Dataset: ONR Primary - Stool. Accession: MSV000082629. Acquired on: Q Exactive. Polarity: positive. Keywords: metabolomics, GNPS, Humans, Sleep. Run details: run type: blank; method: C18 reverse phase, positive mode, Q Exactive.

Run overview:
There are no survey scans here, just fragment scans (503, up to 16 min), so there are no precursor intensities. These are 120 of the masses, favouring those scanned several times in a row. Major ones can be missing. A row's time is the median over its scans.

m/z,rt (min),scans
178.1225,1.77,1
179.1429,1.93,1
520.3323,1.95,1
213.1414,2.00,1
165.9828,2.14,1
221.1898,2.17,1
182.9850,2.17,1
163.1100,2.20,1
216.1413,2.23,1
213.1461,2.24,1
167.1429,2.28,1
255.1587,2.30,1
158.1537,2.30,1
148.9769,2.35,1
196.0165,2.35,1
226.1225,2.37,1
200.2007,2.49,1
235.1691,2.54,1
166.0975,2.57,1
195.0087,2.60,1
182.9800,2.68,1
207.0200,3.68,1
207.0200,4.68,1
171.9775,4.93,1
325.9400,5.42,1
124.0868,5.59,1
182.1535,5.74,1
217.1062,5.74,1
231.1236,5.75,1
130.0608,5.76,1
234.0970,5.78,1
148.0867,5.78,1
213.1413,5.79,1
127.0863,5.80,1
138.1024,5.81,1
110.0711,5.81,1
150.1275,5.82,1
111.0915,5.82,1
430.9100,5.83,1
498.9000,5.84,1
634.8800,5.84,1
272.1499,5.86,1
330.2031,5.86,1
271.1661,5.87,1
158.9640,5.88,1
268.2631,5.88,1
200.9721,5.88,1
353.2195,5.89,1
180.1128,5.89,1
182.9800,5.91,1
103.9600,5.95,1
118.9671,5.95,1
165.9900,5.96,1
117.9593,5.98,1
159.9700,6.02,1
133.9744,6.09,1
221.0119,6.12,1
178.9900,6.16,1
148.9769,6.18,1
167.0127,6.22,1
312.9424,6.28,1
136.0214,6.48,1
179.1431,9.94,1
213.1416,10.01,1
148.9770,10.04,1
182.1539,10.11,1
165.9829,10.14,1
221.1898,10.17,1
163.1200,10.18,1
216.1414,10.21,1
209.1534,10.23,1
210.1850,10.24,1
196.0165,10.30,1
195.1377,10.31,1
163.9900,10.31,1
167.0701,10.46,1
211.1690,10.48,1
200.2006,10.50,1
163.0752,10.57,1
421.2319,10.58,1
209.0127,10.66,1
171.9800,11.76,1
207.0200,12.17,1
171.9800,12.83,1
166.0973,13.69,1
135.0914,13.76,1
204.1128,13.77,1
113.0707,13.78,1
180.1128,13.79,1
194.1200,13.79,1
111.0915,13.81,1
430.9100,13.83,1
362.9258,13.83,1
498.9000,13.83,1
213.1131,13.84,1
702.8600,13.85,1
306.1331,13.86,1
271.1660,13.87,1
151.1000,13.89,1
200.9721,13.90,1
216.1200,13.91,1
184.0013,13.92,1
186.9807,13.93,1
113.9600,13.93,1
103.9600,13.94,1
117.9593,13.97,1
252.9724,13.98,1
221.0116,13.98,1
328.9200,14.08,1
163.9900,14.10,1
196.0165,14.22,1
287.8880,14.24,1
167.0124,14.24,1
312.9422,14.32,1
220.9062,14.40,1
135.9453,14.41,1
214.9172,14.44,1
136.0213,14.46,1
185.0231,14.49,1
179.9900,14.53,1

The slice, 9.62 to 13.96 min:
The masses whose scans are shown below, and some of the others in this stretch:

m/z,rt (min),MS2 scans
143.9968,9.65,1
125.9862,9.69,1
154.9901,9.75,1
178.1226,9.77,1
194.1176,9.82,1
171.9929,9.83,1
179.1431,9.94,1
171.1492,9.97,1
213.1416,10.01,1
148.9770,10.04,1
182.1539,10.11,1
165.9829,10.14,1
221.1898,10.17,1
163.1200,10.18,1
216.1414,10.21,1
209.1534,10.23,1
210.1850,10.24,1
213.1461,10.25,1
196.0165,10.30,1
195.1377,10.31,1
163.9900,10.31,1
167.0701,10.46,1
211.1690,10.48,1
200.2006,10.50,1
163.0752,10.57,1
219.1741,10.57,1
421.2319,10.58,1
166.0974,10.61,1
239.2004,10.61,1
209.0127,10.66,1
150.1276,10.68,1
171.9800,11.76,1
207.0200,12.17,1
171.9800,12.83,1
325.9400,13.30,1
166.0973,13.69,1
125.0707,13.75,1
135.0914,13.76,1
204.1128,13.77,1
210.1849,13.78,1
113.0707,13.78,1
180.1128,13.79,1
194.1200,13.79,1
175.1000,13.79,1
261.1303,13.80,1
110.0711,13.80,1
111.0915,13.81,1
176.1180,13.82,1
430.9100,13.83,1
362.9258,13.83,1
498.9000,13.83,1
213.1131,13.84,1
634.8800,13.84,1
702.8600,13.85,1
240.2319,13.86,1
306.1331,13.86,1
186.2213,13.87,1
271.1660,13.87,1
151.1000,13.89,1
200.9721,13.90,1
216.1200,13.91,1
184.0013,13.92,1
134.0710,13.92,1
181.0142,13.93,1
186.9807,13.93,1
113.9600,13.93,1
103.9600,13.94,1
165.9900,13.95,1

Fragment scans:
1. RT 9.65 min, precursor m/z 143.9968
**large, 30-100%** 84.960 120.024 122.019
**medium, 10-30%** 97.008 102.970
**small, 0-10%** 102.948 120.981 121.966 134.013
Likely inorganic or metal-containing ion. This scan alone may not settle the call. (p = 0.78)

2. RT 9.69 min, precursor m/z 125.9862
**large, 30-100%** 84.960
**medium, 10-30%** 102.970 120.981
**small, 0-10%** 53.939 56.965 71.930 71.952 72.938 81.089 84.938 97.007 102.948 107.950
Reads as calcium adduct ion (CaC3H4NO2+). (p = 0.65)

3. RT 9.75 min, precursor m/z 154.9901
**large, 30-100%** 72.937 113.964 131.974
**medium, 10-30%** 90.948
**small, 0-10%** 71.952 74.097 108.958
Likely inorganic or metal-containing ion. (p = 0.80)

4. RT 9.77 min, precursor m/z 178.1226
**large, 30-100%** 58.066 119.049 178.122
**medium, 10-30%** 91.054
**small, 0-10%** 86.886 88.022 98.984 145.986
Composition C11H16NO+; not identified further. (p = 1.00).
Chance of each structure for C11H16NO [M]+: (3-formylphenyl)methyl-trimethylazanium, C[N+](C)(C)Cc1cccc(C=O)c1 (18%); (2-formylphenyl)methyl-trimethylazanium, C[N+](C)(C)Cc1ccccc1C=O (18%); trimethyl(phenacyl)azanium, C[N+](C)(C)CC(=O)c1ccccc1 (16%); (4-formylphenyl)methyl-trimethylazanium, C[N+](C)(C)Cc1ccc(C=O)cc1 (4%); not listed (44%)
Peaks: 58.066 C3H8N+ (C8H8O lost); 91.054 C7H7+ (C4H9NO lost); 119.049 C8H7O+ (C3H9N lost); 178.122 C11H16NO+ precursor

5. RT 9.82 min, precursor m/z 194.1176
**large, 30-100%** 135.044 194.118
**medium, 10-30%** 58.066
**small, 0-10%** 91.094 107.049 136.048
Tentatively (4-carboxyphenyl)methyl-trimethylazanium, C[N+](C)(C)Cc1ccc(C(=O)O)cc1 or a related isomer (C11H16NO2, [M]+). (p = 0.52).
Chance of each structure for C11H16NO2 [M]+: (4-carboxyphenyl)methyl-trimethylazanium, C[N+](C)(C)Cc1ccc(C(=O)O)cc1 (35%); (3-carboxyphenyl)methyl-trimethylazanium, C[N+](C)(C)Cc1cccc(C(=O)O)c1 (6%); not listed (59%)
Peaks: 58.066 C3H8N+ (C8H8O2 lost); 135.044 C8H7O2+ (C3H9N lost); 194.118 C11H16NO2+ precursor

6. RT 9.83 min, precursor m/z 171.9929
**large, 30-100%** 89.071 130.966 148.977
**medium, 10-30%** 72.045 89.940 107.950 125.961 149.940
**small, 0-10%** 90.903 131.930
Likely inorganic or metal-containing ion. (p = 0.80)

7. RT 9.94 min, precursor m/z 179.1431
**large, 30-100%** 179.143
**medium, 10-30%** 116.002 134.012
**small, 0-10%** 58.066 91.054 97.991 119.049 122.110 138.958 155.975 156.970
Best ion formula, uncertain: C12H19O+.

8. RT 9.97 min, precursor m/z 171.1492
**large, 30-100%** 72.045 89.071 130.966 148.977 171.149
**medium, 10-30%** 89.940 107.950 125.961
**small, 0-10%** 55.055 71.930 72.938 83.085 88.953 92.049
Best ion formula, uncertain: C9H19N2O+. Much of the strong signal is not assigned to this ion.

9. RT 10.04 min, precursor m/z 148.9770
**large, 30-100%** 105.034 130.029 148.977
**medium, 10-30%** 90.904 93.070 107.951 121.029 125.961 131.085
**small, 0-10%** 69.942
Likely inorganic or metal-containing ion. This scan alone may not settle the call. (p = 0.76)

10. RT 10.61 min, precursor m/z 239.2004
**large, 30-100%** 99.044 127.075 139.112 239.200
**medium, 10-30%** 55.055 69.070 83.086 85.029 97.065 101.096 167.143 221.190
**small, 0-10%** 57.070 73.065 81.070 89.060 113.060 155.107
Composition C15H27O2+; not identified further. (p = 1.00).
Peaks: 55.055 C4H7+ (C11H20O2 lost); 57.070 C4H9+ (C11H18O2 lost); 69.070 C5H9+ (C10H18O2 lost); 73.065 C4H9O+ (C11H18O lost); 81.070 C6H9+ (C9H18O2 lost); 83.086 C6H11+ (C9H16O2 lost); 85.029 C4H5O2+ (C11H22 lost); 97.065 C6H9O+ (C9H18O lost); 99.044 C5H7O2+ (C10H20 lost); 101.096 C6H13O+ (C9H14O lost); 113.060 C6H9O2+ (C9H18 lost); 127.075 C7H11O2+ (C8H16 lost); 139.112 C9H15O+ (C6H12O lost); 155.107 C9H15O2+ (C6H12 lost); 167.143 C11H19O+ (C4H8O lost); 221.190 C15H25O+ (H2O lost); 239.200 C15H27O2+ precursor

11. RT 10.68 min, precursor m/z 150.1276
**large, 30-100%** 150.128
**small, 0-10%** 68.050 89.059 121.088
Composition C10H16N+; not identified further. (p = 1.00).
Peaks: 68.050 C4H6N+ (C6H10 lost); 121.088 C8H11N+•; 150.128 C10H16N+ precursor

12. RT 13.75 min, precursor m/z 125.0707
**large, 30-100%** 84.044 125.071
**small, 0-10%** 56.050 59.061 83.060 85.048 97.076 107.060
Composition C6H9N2O+; not identified further. (p = 1.00).
Peaks: 83.060 C4H7N2+ (C2H2O lost); 84.044 C4H6NO+ (C2H3N lost); 107.060 C6H7N2+ (H2O lost); 125.071 C6H9N2O+ precursor

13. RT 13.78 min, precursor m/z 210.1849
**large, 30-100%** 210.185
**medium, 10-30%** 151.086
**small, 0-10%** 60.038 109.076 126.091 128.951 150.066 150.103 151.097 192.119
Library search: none. No confident formula.

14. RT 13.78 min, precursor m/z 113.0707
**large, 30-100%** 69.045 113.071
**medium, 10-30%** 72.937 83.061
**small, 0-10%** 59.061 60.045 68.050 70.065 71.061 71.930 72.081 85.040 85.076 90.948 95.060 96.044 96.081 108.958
Likely formula C5H8N2O ([M+H]+, ion C5H9N2O+). (p = 0.90).
Chance of each structure for C5H8N2O [M+H]+: OCCn1ccnc1 (10%); not listed (90%)
Peaks: 59.061 C2H7N2+ (C3H2O lost); 69.045 C3H5N2+ (C2H4O lost); 83.061 C4H7N2+ (CH2O lost); 113.071 C5H9N2O+ precursor

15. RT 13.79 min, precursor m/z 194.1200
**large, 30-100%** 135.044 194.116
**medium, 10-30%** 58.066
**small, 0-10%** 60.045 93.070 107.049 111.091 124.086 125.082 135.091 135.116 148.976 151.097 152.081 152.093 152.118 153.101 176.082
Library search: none. No confident formula.

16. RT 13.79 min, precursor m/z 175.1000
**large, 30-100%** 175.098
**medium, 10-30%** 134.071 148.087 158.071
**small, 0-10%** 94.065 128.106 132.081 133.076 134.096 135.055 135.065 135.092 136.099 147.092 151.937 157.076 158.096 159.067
Composition C9H11N4+; not identified further. (p = 0.91).
Peaks: 94.065 C6H8N+ (C3H3N3 lost); 133.076 C8H9N2+ (CH2N2 lost); 134.071 C7H8N3+ (C2H3N lost); 135.092 C8H11N2+ (CN2 lost); 148.087 C8H10N3+ (HCN lost); 158.071 C9H8N3+ (NH3 lost); 159.067 C8H7N4+ (CH4 lost); 175.098 C9H11N4+ precursor

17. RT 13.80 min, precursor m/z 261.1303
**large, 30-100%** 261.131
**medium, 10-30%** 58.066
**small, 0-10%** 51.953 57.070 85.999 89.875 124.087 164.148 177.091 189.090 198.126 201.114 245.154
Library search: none. No confident formula.

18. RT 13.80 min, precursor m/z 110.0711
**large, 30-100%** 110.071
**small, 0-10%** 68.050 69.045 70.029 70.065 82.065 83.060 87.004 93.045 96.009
Composition C5H8N3+; not identified further. (p = 1.00).
Peaks: 68.050 C4H6N+ (CH2N2 lost); 69.045 C3H5N2+ (C2H3N lost); 70.065 C4H8N+ (CN2 lost); 83.060 C4H7N2+ (HCN lost); 93.045 C5H5N2+ (NH3 lost); 110.071 C5H8N3+ precursor

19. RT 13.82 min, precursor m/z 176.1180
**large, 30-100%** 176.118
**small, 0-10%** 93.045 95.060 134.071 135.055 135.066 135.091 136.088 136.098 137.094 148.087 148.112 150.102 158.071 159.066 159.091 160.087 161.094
Composition C10H14N3+; not identified further. (p = 0.99).
Peaks: 93.045 C5H5N2+ (C5H9N lost); 95.060 C5H7N2+ (C5H7N lost); 134.071 C7H8N3+ (C3H6 lost); 135.091 C8H11N2+ (C2H3N lost); 137.094 C7H11N3+•; 148.087 C8H10N3+ (C2H4 lost); 150.102 C8H12N3+ (C2H2 lost); 159.091 C10H11N2+ (NH3 lost); 160.087 C9H10N3+ (CH4 lost); 161.094 C9H11N3+•; 176.118 C10H14N3+ precursor

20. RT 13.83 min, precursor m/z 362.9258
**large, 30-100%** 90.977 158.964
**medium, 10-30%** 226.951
Likely salt cluster ion. (p = 0.94)

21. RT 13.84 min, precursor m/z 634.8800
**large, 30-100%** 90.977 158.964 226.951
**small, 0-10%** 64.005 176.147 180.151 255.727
Likely salt cluster ion. (p = 0.80)

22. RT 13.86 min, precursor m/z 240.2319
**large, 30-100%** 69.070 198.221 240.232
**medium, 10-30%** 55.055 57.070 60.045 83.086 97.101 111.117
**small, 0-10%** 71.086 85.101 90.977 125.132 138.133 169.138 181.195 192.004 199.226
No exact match. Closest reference: N-(10-hydroxy-10-methylundecyl)acetamide, CC(=O)NCCCCCCCCCC(C)(C)O ([M+H-H2O]+ 226.2165), shifted by +14.0157 (+CH2). That gives C15H30NO+. Suggests one more CH2 (methylated form or homolog). The formula is firmer than the structure.
Peaks: 55.055 C4H7+ (C11H23NO lost); 57.070 C4H9+ (C11H21NO lost); 60.045 C2H6NO+ (C13H24 lost); 69.070 C5H9+ (C10H21NO lost); 71.086 C5H11+ (C10H19NO lost); 83.086 C6H11+ (C9H19NO lost); 85.101 C6H13+ (C9H17NO lost); 97.101 C7H13+ (C8H17NO lost); 111.117 C8H15+ (C7H15NO lost); 125.132 C9H17+ (C6H13NO lost); 198.221 C13H28N+ (C2H2O lost); 240.232 C15H30NO+ precursor

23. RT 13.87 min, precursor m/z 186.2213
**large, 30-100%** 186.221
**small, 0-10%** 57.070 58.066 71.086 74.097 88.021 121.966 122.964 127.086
Composition C12H28N+; not identified further. (p = 1.00).
Peaks: 57.070 C4H9+ (C8H19N lost); 58.066 C3H8N+ (C9H20 lost); 71.086 C5H11+ (C7H17N lost); 74.097 C4H12N+ (C8H16 lost); 186.221 C12H28N+ precursor

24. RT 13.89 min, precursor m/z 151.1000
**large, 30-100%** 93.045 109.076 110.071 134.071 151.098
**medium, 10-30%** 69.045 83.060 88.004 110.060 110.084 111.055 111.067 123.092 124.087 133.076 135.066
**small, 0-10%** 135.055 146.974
Composition C7H11N4+; not identified further. (p = 0.92).
Peaks: 69.045 C3H5N2+ (C4H6N2 lost); 83.060 C4H7N2+ (C3H4N2 lost); 93.045 C5H5N2+ (C2H6N2 lost); 109.076 C6H9N2+ (CH2N2 lost); 110.071 C5H8N3+ (C2H3N lost); 111.067 C4H7N4+ (C3H4 lost); 124.087 C6H10N3+ (HCN lost); 134.071 C7H8N3+ (NH3 lost); 135.066 C6H7N4+ (CH4 lost); 151.098 C7H11N4+ precursor

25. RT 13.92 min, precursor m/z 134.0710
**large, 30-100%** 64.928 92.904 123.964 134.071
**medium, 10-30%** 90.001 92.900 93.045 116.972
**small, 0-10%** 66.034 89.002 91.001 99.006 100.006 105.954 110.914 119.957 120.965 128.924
Likely inorganic or metal-containing ion. (p = 0.80)

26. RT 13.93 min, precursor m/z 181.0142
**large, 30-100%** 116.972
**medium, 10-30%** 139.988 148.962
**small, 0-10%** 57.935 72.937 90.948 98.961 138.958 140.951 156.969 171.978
Likely inorganic or metal-containing ion. (p = 0.80)

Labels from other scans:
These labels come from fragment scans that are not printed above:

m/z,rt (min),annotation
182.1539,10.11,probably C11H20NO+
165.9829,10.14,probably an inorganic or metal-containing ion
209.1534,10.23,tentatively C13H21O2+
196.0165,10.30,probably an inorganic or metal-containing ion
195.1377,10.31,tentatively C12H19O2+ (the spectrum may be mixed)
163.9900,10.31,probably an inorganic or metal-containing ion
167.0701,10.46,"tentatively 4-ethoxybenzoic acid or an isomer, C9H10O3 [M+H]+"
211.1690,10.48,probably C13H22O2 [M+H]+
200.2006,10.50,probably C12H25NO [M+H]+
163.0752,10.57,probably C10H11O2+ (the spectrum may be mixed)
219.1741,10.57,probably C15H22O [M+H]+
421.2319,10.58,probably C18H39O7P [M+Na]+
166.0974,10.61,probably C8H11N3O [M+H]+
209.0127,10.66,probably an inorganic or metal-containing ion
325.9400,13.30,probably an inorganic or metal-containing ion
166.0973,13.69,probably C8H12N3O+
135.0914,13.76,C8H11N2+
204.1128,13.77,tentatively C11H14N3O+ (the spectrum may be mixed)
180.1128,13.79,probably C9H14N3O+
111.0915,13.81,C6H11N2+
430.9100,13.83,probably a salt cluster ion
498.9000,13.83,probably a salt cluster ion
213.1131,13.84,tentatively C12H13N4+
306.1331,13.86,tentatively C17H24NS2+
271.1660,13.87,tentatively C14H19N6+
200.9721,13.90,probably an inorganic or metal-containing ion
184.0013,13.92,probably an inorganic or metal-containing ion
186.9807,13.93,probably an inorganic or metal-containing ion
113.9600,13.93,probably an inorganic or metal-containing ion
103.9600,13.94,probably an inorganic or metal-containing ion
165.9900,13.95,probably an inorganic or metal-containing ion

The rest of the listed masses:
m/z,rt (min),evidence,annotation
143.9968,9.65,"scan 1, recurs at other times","probably an inorganic or metal-containing ion (perhaps background, or a peak's tail)"
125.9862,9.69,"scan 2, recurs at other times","probably a calcium adduct ion (perhaps background, or a peak's tail)"
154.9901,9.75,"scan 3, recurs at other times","probably an inorganic or metal-containing ion (perhaps background, or a peak's tail)"
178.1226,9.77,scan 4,C11H16NO+
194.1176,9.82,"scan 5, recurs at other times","tentatively (4-carboxyphenyl)methyl-trimethylazanium or an isomer, C11H16NO2 [M]+, usually a lab contaminant (perhaps background, or a peak's tail)"
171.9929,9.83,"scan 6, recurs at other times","probably an inorganic or metal-containing ion (perhaps background, or a peak's tail)"
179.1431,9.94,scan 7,tentatively C12H19O+
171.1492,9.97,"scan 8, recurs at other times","tentatively C9H19N2O+ (the spectrum may be mixed) (perhaps background, or a peak's tail)"
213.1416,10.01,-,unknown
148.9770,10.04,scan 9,probably an inorganic or metal-containing ion
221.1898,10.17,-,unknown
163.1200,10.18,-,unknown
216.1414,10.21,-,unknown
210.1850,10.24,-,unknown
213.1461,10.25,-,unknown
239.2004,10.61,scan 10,C15H27O2+
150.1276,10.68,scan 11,C10H16N+
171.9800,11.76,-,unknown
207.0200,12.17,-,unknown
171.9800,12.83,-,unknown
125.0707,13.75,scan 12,C6H9N2O+
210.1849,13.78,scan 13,unknown
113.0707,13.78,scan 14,probably C5H8N2O [M+H]+
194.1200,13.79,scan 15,unknown
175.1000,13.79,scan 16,C9H11N4+
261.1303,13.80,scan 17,unknown
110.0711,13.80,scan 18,C5H8N3+
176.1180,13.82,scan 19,C10H14N3+
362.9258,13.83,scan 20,probably a salt cluster ion
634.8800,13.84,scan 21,probably a salt cluster ion
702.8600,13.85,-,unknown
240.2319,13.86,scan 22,C15H30NO+
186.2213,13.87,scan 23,C12H28N+
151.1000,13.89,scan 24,C7H11N4+
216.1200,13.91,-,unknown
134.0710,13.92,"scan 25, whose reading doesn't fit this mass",unknown
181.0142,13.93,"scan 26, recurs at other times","probably an inorganic or metal-containing ion (perhaps background, or a peak's tail)"